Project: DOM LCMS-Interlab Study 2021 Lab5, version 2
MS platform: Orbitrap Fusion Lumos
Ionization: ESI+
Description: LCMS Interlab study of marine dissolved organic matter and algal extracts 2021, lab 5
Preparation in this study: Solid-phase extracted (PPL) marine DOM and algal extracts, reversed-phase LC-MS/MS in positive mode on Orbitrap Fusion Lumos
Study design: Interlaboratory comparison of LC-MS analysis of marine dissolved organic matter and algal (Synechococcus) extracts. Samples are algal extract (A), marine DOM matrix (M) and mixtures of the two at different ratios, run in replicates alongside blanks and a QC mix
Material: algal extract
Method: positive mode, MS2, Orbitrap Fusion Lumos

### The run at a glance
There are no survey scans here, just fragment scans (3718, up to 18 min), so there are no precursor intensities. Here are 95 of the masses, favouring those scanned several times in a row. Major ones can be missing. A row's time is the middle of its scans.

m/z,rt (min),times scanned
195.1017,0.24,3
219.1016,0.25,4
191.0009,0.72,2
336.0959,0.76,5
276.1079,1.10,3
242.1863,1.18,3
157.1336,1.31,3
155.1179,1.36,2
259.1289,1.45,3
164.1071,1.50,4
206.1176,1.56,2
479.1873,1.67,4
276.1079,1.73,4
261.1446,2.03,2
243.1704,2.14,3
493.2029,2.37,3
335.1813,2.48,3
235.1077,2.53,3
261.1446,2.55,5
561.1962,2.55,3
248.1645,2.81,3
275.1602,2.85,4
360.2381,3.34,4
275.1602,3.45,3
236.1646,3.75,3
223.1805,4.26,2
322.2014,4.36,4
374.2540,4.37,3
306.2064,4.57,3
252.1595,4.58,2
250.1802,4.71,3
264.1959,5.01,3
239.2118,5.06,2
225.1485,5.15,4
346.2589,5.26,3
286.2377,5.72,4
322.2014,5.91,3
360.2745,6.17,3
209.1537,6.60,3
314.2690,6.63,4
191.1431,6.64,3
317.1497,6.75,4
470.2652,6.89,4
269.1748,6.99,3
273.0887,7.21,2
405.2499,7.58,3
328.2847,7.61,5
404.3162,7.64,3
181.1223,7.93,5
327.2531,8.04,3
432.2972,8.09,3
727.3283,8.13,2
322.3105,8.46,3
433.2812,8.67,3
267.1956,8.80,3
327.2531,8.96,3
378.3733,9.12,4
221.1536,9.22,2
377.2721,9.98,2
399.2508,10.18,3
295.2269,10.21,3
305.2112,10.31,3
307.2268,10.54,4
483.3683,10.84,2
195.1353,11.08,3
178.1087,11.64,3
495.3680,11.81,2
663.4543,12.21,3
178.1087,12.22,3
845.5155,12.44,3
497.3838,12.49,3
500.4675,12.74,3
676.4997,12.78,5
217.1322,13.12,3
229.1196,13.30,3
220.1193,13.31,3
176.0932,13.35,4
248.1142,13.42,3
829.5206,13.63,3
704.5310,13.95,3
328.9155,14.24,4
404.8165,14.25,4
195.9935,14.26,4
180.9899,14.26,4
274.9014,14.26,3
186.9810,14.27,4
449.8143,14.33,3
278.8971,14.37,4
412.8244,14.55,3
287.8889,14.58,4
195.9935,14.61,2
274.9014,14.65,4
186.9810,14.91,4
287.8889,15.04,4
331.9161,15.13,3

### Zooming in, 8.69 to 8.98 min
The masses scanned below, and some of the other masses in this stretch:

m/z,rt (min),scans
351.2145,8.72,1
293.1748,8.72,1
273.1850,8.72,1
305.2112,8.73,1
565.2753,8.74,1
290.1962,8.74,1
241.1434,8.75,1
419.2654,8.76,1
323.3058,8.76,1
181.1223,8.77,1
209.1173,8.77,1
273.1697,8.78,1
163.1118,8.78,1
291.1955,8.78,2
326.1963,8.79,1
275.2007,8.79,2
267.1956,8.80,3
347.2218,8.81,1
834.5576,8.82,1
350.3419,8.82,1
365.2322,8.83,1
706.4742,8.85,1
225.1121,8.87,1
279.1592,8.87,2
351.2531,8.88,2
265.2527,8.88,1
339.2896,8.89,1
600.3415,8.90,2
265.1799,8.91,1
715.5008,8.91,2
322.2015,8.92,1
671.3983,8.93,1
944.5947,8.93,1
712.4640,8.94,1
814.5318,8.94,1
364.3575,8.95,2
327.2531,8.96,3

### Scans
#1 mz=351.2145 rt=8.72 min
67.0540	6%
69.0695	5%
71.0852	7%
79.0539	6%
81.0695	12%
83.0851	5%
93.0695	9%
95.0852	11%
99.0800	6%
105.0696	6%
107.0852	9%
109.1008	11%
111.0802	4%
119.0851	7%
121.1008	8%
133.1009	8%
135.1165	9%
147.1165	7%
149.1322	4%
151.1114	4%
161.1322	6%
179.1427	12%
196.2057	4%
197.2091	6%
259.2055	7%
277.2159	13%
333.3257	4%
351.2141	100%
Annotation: Ion formula probably C18H32NaO5+. This spectrum alone may not be enough to confirm it.
Assigned peaks:
67.0540 C5H7+
69.0695 C5H9+
71.0852 C5H11+
79.0539 C6H7+
81.0695 C6H9+
83.0851 C6H11+
93.0695 C7H9+
95.0852 C7H11+
99.0800 C6H11O+
105.0696 C8H9+
107.0852 C8H11+
109.1008 C8H13+
111.0802 C7H11O+
119.0851 C9H11+
121.1008 C9H13+
133.1009 C10H13+
135.1165 C10H15+
147.1165 C11H15+
149.1322 C11H17+
151.1114 C10H15O+
161.1322 C12H17+
179.1427 C12H19O+
259.2055 C18H27O+
277.2159 C18H29O2+
351.2141 C18H32NaO5+ precursor

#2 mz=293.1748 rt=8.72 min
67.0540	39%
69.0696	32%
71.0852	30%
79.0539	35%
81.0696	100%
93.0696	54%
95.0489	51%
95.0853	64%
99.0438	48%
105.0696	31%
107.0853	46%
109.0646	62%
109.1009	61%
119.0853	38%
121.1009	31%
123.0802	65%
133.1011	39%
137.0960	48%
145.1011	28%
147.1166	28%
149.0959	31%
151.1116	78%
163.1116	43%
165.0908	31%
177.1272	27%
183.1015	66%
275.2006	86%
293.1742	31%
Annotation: Composition C17H25O4+; not identified further. This ion alone may not settle the call.
Assigned peaks:
67.0540 C5H7+
69.0696 C5H9+
71.0852 C5H11+
79.0539 C6H7+
81.0696 C6H9+
93.0696 C7H9+
95.0489 C6H7O+
95.0853 C7H11+
99.0438 C5H7O2+
105.0696 C8H9+
107.0853 C8H11+
109.0646 C7H9O+
109.1009 C8H13+
119.0853 C9H11+
121.1009 C9H13+
123.0802 C8H11O+
133.1011 C10H13+
137.0960 C9H13O+
145.1011 C11H13+
147.1166 C11H15+
149.0959 C10H13O+
151.1116 C10H15O+
163.1116 C11H15O+
165.0908 C10H13O2+
177.1272 C12H17O+
183.1015 C10H15O3+
293.1742 C17H25O4+ precursor

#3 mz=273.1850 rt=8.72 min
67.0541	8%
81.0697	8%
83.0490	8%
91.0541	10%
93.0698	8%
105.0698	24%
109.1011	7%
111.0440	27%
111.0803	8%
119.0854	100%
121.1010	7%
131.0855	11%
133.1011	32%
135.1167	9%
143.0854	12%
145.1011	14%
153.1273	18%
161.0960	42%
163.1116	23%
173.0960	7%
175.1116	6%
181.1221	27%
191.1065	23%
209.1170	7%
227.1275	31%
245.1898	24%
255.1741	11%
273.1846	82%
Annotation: Composition C18H25O2+; not identified further.
Assigned peaks:
67.0541 C5H7+
81.0697 C6H9+
83.0490 C5H7O+
91.0541 C7H7+
93.0698 C7H9+
105.0698 C8H9+
109.1011 C8H13+
111.0440 C6H7O2+
111.0803 C7H11O+
119.0854 C9H11+
121.1010 C9H13+
131.0855 C10H11+
133.1011 C10H13+
135.1167 C10H15+
143.0854 C11H11+
145.1011 C11H13+
153.1273 C10H17O+
161.0960 C11H13O+
163.1116 C11H15O+
173.0960 C12H13O+
175.1116 C12H15O+ (loss of C6H10O)
181.1221 C11H17O2+ (loss of C7H8)
191.1065 C12H15O2+ (loss of C6H10)
245.1898 C17H25O+ (loss of CO)
255.1741 C18H23O+ (loss of H2O)
273.1846 C18H25O2+ precursor

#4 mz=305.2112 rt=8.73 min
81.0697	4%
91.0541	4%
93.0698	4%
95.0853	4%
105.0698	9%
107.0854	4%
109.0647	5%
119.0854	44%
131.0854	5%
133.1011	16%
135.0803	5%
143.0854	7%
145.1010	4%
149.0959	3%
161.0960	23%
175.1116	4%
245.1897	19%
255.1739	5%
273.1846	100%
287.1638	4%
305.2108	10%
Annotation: Composition C19H29O3+; not identified further.
Assigned peaks:
81.0697 C6H9+
91.0541 C7H7+
93.0698 C7H9+
95.0853 C7H11+
105.0698 C8H9+
109.0647 C7H9O+
119.0854 C9H11+
131.0854 C10H11+
133.1011 C10H13+
135.0803 C9H11O+
143.0854 C11H11+
145.1010 C11H13+
161.0960 C11H13O+
175.1116 C12H15O+
245.1897 C17H25O+ (loss of C2H4O2)
255.1739 C18H23O+
273.1846 C18H25O2+ (loss of CH4O)
305.2108 C19H29O3+ precursor

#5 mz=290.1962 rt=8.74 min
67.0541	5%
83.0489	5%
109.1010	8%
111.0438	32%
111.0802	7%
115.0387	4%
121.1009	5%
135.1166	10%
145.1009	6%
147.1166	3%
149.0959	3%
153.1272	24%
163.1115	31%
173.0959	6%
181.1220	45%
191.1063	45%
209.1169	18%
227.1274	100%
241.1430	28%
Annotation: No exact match. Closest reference: 4-Oxododecanedioic acid, O=C(O)CCCCCCCC(=O)CCC(=O)O ([M+NH4]+ 262.1649), shifted by +28.0313 (+C2H4). 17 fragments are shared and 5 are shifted. Likely C14H24O5, observed as [M+NH4]+. Most simply C2H4 more (chain two carbons longer, or two methyls), position undetermined. The formula is firmer than the structure.
Assigned peaks:
83.0489 C5H7O+
109.1010 C8H13+
111.0438 C6H7O2+
111.0802 C7H11O+
121.1009 C9H13+
135.1166 C10H15+
145.1009 C11H13+
147.1166 C11H15+
149.0959 C10H13O+
153.1272 C10H17O+
163.1115 C11H15O+
173.0959 C12H13O+
181.1220 C11H17O2+
191.1063 C12H15O2+
209.1169 C12H17O3+
227.1274 C12H19O4+

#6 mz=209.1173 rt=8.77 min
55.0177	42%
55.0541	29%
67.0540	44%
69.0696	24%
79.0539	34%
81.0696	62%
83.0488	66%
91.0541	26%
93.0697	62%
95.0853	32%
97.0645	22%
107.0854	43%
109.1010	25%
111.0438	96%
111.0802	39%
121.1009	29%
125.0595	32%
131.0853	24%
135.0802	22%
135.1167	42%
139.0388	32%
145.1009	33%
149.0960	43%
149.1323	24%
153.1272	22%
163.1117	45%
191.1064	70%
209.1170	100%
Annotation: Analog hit: 5-(6-Methyl-6-hydroxyheptyl)furan-2(5H)-one | CC(C)(O)CCCCCC1C=CC(=O)O1 | [M+H-H2O]+ | delta +13.9793 | +O -H2. 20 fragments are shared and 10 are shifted. That gives C12H17O3+. The formula is firmer than the structure.
Assigned peaks:
55.0177 C3H3O+
55.0541 C4H7+
67.0540 C5H7+
69.0696 C5H9+
79.0539 C6H7+
81.0696 C6H9+
83.0488 C5H7O+
91.0541 C7H7+
93.0697 C7H9+
95.0853 C7H11+
97.0645 C6H9O+
107.0854 C8H11+
109.1010 C8H13+
111.0438 C6H7O2+ (loss of C6H10O)
111.0802 C7H11O+ (loss of C5H6O2)
121.1009 C9H13+ (loss of C3H4O3)
125.0595 C7H9O2+ (loss of C5H8O)
131.0853 C10H11+ (loss of C2H6O3)
135.0802 C9H11O+ (loss of C3H6O2)
135.1167 C10H15+ (loss of C2H2O3)
139.0388 C7H7O3+ (loss of C5H10)
149.0960 C10H13O+ (loss of C2H4O2)
163.1117 C11H15O+ (loss of CH2O2)
191.1064 C12H15O2+ (loss of H2O)
209.1170 C12H17O3+ precursor

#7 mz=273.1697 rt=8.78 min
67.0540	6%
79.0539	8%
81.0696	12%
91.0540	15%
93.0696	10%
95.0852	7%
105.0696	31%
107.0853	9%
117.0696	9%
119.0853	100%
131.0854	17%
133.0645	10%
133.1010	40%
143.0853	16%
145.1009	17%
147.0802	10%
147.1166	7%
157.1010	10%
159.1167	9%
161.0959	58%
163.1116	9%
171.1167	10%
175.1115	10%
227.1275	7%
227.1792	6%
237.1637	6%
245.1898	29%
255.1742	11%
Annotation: Composition C14H25O5+; not identified further.
Assigned peaks:
67.0540 C5H7+
79.0539 C6H7+
81.0696 C6H9+
91.0540 C7H7+
93.0696 C7H9+
95.0852 C7H11+
105.0696 C8H9+
107.0853 C8H11+
117.0696 C9H9+
119.0853 C9H11+
131.0854 C10H11+
133.0645 C9H9O+
133.1010 C10H13+
143.0853 C11H11+
145.1009 C11H13+
147.0802 C10H11O+
147.1166 C11H15+
157.1010 C12H13+
159.1167 C12H15+
161.0959 C11H13O+
163.1116 C11H15O+
171.1167 C13H15+
175.1115 C12H15O+
227.1275 C12H19O4+ (loss of C2H6O)

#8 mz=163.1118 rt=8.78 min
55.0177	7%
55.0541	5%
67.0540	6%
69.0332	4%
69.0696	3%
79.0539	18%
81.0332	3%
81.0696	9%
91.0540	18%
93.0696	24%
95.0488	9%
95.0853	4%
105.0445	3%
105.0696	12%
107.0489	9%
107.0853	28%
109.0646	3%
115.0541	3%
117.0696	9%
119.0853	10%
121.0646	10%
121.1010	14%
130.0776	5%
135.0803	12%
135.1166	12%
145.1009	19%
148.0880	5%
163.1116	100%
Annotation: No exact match. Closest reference: Dihydrojasmonic Acid, CCCCCC1C(=O)CCC1CC(=O)O ([M+H-2H2O]+ 177.1274), shifted by -14.0157 (-CH2). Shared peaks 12, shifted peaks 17. That gives C11H15O+. The scaffold is a hypothesis.
Assigned peaks:
55.0177 C3H3O+
55.0541 C4H7+
67.0540 C5H7+ (loss of C6H8O)
69.0332 C4H5O+ (loss of C7H10)
69.0696 C5H9+ (loss of C6H6O)
79.0539 C6H7+ (loss of C5H8O)
81.0332 C5H5O+ (loss of C6H10)
81.0696 C6H9+ (loss of C5H6O)
91.0540 C7H7+ (loss of C4H8O)
93.0696 C7H9+ (loss of C4H6O)
95.0488 C6H7O+ (loss of C5H8)
95.0853 C7H11+ (loss of C4H4O)
105.0696 C8H9+ (loss of C3H6O)
107.0489 C7H7O+ (loss of C4H8)
107.0853 C8H11+ (loss of C3H4O)
109.0646 C7H9O+ (loss of C4H6)
117.0696 C9H9+ (loss of C2H6O)
119.0853 C9H11+ (loss of C2H4O)
121.0646 C8H9O+ (loss of C3H6)
121.1010 C9H13+ (loss of C2H2O)
130.0776 C10H10+•
135.0803 C9H11O+ (loss of C2H4)
135.1166 C10H15+ (loss of CO)
145.1009 C11H13+ (loss of H2O)
163.1116 C11H15O+ precursor

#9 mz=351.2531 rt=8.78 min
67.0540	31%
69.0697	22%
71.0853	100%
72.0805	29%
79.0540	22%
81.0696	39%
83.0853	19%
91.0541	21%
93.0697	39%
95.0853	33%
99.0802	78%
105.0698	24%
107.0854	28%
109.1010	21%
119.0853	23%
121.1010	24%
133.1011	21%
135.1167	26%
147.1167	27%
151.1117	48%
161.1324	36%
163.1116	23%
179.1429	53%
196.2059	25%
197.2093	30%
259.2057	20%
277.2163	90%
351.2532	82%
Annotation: Composition C21H35O4+; not identified further.
Assigned peaks:
67.0540 C5H7+
69.0697 C5H9+
71.0853 C5H11+
79.0540 C6H7+
81.0696 C6H9+
83.0853 C6H11+
91.0541 C7H7+
93.0697 C7H9+
95.0853 C7H11+
99.0802 C6H11O+
105.0698 C8H9+
107.0854 C8H11+
109.1010 C8H13+
119.0853 C9H11+
121.1010 C9H13+
133.1011 C10H13+
135.1167 C10H15+
147.1167 C11H15+
151.1117 C10H15O+
161.1324 C12H17+
163.1116 C11H15O+
179.1429 C12H19O+
259.2057 C18H27O+ (loss of C3H8O3)
277.2163 C18H29O2+ (loss of C3H6O2)
351.2532 C21H35O4+ precursor

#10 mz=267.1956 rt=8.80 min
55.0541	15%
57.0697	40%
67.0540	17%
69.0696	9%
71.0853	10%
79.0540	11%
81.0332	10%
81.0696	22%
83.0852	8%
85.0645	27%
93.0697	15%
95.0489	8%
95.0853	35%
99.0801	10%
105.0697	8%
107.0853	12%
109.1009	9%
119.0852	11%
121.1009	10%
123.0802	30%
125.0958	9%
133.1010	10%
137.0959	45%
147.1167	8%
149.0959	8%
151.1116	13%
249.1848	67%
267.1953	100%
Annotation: Ion C16H27O3+, likely [M+H]+ of C16H26O3; structure open.
Assigned peaks:
55.0541 C4H7+
57.0697 C4H9+
67.0540 C5H7+
69.0696 C5H9+
71.0853 C5H11+
79.0540 C6H7+
81.0332 C5H5O+
81.0696 C6H9+
83.0852 C6H11+
85.0645 C5H9O+
93.0697 C7H9+
95.0489 C6H7O+
95.0853 C7H11+
99.0801 C6H11O+
105.0697 C8H9+
107.0853 C8H11+
109.1009 C8H13+
119.0852 C9H11+
121.1009 C9H13+
123.0802 C8H11O+
125.0958 C8H13O+
133.1010 C10H13+
137.0959 C9H13O+
147.1167 C11H15+
149.0959 C10H13O+
151.1116 C10H15O+
249.1848 C16H25O2+ (loss of H2O)
267.1953 C16H27O3+ precursor
Ranked candidates for C16H26O3 [M+H]+:
9-(5-propylfuran-2-yl)nonanoic acid, CCCc1ccc(CCCCCCCCC(=O)O)o1, p=0.16
5-Butyl-2-furanoctanoic acid, CCCCc1ccc(CCCCCCCC(=O)O)o1, p=0.13
not listed, p=0.71

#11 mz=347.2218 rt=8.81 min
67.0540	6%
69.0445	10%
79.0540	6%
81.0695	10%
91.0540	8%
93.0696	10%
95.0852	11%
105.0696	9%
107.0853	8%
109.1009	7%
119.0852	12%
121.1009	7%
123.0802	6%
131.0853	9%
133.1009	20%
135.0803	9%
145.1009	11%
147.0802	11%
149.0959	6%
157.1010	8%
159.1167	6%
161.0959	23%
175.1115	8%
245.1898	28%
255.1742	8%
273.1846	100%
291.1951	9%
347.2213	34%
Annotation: Composition C21H31O4+; not identified further.
Assigned peaks:
67.0540 C5H7+
79.0540 C6H7+
81.0695 C6H9+
91.0540 C7H7+
93.0696 C7H9+
95.0852 C7H11+
105.0696 C8H9+
107.0853 C8H11+
109.1009 C8H13+
119.0852 C9H11+
121.1009 C9H13+
123.0802 C8H11O+
131.0853 C10H11+
133.1009 C10H13+
135.0803 C9H11O+
145.1009 C11H13+
147.0802 C10H11O+
149.0959 C10H13O+
157.1010 C12H13+
159.1167 C12H15+
161.0959 C11H13O+
175.1115 C12H15O+
245.1898 C17H25O+
255.1742 C18H23O+ (loss of C3H8O3)
273.1846 C18H25O2+ (loss of C3H6O2)
291.1951 C18H27O3+ (loss of C3H4O)
347.2213 C21H31O4+ precursor

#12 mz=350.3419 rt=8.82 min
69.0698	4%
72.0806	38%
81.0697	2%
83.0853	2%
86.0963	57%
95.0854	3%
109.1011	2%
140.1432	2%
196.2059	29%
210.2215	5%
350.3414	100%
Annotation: Ion formula probably C23H44NO+.
Assigned peaks:
69.0698 C5H9+
72.0806 C4H10N+
86.0963 C5H12N+
95.0854 C7H11+
140.1432 C9H18N+
196.2059 C13H26N+
210.2215 C14H28N+
350.3414 C23H44NO+ precursor

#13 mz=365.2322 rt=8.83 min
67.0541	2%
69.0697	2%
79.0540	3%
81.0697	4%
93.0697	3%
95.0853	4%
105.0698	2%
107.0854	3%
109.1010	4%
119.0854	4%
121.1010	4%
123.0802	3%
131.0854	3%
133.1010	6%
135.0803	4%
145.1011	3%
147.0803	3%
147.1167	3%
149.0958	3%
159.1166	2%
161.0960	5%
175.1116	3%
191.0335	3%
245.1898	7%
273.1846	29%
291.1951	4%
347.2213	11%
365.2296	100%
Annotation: Composition C21H33O5+; not identified further.
Assigned peaks:
67.0541 C5H7+
69.0697 C5H9+
79.0540 C6H7+
81.0697 C6H9+
93.0697 C7H9+
95.0853 C7H11+
105.0698 C8H9+
107.0854 C8H11+
109.1010 C8H13+
119.0854 C9H11+
121.1010 C9H13+
123.0802 C8H11O+
131.0854 C10H11+
133.1010 C10H13+
135.0803 C9H11O+
145.1011 C11H13+
147.0803 C10H11O+
147.1167 C11H15+
149.0958 C10H13O+
159.1166 C12H15+
161.0960 C11H13O+
175.1116 C12H15O+
191.0335 C10H7O4+
245.1898 C17H25O+
273.1846 C18H25O2+ (loss of C3H8O3)
291.1951 C18H27O3+ (loss of C3H6O2)
347.2213 C21H31O4+ (loss of H2O)
365.2296 C21H33O5+ precursor

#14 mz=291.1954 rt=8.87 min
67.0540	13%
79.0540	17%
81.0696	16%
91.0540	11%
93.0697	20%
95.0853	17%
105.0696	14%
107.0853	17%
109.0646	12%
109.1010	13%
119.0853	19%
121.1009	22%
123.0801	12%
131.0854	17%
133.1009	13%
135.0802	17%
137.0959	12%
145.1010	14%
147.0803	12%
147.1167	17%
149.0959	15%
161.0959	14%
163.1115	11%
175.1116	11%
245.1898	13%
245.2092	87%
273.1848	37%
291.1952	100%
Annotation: Composition C18H27O3+; not identified further.
Assigned peaks:
67.0540 C5H7+
79.0540 C6H7+
81.0696 C6H9+
91.0540 C7H7+
93.0697 C7H9+
95.0853 C7H11+
105.0696 C8H9+
107.0853 C8H11+
109.0646 C7H9O+
109.1010 C8H13+
119.0853 C9H11+
121.1009 C9H13+
123.0801 C8H11O+
131.0854 C10H11+
133.1009 C10H13+
135.0802 C9H11O+
137.0959 C9H13O+
145.1010 C11H13+
147.0803 C10H11O+
147.1167 C11H15+
149.0959 C10H13O+
161.0959 C11H13O+
163.1115 C11H15O+
175.1116 C12H15O+
245.1898 C17H25O+ (loss of CH2O2)
273.1848 C18H25O2+ (loss of H2O)
291.1952 C18H27O3+ precursor

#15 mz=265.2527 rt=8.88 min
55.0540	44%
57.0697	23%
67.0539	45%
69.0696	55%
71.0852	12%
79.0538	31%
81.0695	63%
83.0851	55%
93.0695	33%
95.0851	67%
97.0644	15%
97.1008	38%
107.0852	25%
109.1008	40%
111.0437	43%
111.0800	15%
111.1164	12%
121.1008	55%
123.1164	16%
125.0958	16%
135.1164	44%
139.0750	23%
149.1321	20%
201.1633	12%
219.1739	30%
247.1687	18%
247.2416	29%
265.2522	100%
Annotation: Composition C18H33O+; not identified further. Class: Fatty Acyls.
Assigned peaks:
55.0540 C4H7+
57.0697 C4H9+
67.0539 C5H7+
69.0696 C5H9+
71.0852 C5H11+
79.0538 C6H7+
81.0695 C6H9+
83.0851 C6H11+
93.0695 C7H9+
95.0851 C7H11+
97.0644 C6H9O+
97.1008 C7H13+
107.0852 C8H11+
109.1008 C8H13+
111.0800 C7H11O+
111.1164 C8H15+
121.1008 C9H13+
123.1164 C9H15+
125.0958 C8H13O+
135.1164 C10H15+
149.1321 C11H17+
247.2416 C18H31+ (loss of H2O)
265.2522 C18H33O+ precursor

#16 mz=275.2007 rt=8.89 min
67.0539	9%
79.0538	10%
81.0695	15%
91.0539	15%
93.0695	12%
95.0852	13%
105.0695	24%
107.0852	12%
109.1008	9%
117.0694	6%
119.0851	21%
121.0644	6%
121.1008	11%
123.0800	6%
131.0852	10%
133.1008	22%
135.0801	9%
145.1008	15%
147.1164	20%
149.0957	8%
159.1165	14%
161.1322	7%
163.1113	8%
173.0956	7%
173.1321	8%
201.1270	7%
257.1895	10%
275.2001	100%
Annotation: Composition C18H27O2+; not identified further. Class: Fatty Acyls.
Assigned peaks:
67.0539 C5H7+
79.0538 C6H7+
81.0695 C6H9+
91.0539 C7H7+
93.0695 C7H9+
95.0852 C7H11+
105.0695 C8H9+
107.0852 C8H11+
109.1008 C8H13+
117.0694 C9H9+
119.0851 C9H11+
121.0644 C8H9O+
121.1008 C9H13+
123.0800 C8H11O+
131.0852 C10H11+
133.1008 C10H13+
135.0801 C9H11O+
145.1008 C11H13+
147.1164 C11H15+
149.0957 C10H13O+
159.1165 C12H15+
161.1322 C12H17+
163.1113 C11H15O+
173.0956 C12H13O+
173.1321 C13H17+
201.1270 C14H17O+ (loss of C4H10O)
257.1895 C18H25O+ (loss of H2O)
275.2001 C18H27O2+ precursor

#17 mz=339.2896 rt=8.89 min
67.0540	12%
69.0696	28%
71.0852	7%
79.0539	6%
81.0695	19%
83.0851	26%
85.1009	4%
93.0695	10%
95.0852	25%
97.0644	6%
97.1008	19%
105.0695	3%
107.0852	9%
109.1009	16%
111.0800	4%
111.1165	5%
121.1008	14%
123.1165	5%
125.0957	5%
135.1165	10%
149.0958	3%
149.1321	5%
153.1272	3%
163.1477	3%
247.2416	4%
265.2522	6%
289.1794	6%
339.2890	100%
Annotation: Composition C21H39O3+; not identified further. Class: Glycerolipids.
Assigned peaks:
67.0540 C5H7+
69.0696 C5H9+
71.0852 C5H11+
79.0539 C6H7+
81.0695 C6H9+
83.0851 C6H11+
85.1009 C6H13+
93.0695 C7H9+
95.0852 C7H11+
97.0644 C6H9O+
97.1008 C7H13+
105.0695 C8H9+
107.0852 C8H11+
109.1009 C8H13+
111.0800 C7H11O+
111.1165 C8H15+
121.1008 C9H13+
123.1165 C9H15+
125.0957 C8H13O+
135.1165 C10H15+
149.0958 C10H13O+
149.1321 C11H17+
153.1272 C10H17O+
163.1477 C12H19+
247.2416 C18H31+ (loss of C3H8O3)
265.2522 C18H33O+ (loss of C3H6O2)
339.2890 C21H39O3+ precursor

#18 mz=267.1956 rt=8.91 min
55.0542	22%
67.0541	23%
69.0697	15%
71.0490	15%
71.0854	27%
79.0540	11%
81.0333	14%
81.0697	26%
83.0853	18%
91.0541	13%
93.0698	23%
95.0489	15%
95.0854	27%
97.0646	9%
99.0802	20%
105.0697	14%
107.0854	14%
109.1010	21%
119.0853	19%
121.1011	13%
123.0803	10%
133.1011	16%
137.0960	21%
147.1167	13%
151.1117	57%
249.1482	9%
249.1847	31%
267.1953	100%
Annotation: Composition C16H27O3+; not identified further.
Assigned peaks:
55.0542 C4H7+
67.0541 C5H7+
69.0697 C5H9+
71.0490 C4H7O+
71.0854 C5H11+
79.0540 C6H7+
81.0333 C5H5O+
81.0697 C6H9+
83.0853 C6H11+
91.0541 C7H7+
93.0698 C7H9+
95.0489 C6H7O+
95.0854 C7H11+
97.0646 C6H9O+
99.0802 C6H11O+
105.0697 C8H9+
107.0854 C8H11+
109.1010 C8H13+
119.0853 C9H11+
121.1011 C9H13+
123.0803 C8H11O+
133.1011 C10H13+
137.0960 C9H13O+
147.1167 C11H15+
151.1117 C10H15O+
249.1847 C16H25O2+ (loss of H2O)
267.1953 C16H27O3+ precursor

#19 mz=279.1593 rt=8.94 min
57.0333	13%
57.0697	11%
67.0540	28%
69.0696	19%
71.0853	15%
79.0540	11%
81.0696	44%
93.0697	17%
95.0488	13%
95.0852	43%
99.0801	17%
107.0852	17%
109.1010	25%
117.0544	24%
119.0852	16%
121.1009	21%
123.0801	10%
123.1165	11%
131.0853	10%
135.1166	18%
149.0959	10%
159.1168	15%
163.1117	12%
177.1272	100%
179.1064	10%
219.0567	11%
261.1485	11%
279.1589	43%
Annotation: Composition C16H23O4+; not identified further.
Assigned peaks:
57.0333 C3H5O+
57.0697 C4H9+
67.0540 C5H7+
69.0696 C5H9+
71.0853 C5H11+
79.0540 C6H7+
81.0696 C6H9+
93.0697 C7H9+
95.0488 C6H7O+
95.0852 C7H11+
99.0801 C6H11O+
107.0852 C8H11+
109.1010 C8H13+
117.0544 C5H9O3+
119.0852 C9H11+
121.1009 C9H13+
123.0801 C8H11O+
123.1165 C9H15+
131.0853 C10H11+
135.1166 C10H15+
149.0959 C10H13O+
159.1168 C12H15+
163.1117 C11H15O+
177.1272 C12H17O+
179.1064 C11H15O2+
261.1485 C16H21O3+ (loss of H2O)
279.1589 C16H23O4+ precursor

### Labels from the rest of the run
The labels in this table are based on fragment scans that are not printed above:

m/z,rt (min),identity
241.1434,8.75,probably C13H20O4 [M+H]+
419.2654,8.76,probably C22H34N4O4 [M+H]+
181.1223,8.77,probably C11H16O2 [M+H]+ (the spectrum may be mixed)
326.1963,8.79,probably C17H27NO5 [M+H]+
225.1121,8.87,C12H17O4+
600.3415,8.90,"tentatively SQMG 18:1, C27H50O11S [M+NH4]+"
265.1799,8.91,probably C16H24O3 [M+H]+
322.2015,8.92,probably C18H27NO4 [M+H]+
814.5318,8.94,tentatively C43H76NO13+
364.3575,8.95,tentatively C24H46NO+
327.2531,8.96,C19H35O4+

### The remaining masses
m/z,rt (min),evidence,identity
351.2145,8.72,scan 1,tentatively C18H32NaO5+
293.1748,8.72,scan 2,probably C17H25O4+
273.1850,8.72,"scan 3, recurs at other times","C18H25O2+ (perhaps background, or a peak's tail)"
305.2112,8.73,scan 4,C19H29O3+
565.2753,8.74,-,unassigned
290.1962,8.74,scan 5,probably C14H24O5 [M+NH4]+
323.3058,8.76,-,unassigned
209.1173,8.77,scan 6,C12H17O3+
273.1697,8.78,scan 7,C14H25O5+
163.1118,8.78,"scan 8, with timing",probably [M+H-H2O]+ of the molecule that gives 181.1223 (C11H16O2)
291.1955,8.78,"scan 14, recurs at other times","C18H27O3+ (perhaps background, or a peak's tail)"
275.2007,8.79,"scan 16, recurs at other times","C18H27O2+ (perhaps background, or a peak's tail)"
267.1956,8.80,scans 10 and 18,probably C16H26O3 [M+H]+
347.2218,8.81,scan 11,C21H31O4+
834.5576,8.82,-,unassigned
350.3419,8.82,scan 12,tentatively C23H44NO+
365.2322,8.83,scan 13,C21H33O5+
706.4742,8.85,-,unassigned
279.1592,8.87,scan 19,C16H23O4+
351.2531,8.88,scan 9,C21H35O4+
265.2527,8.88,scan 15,C18H33O+
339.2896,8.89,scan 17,C21H39O3+
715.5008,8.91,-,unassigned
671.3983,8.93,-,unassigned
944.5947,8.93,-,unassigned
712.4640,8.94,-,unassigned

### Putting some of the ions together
- At 8.77 min, 2 masses probably come from one molecule, C11H16O2: 181.1223 [M+H]+ and 163.1118 [M+H-H2O]+.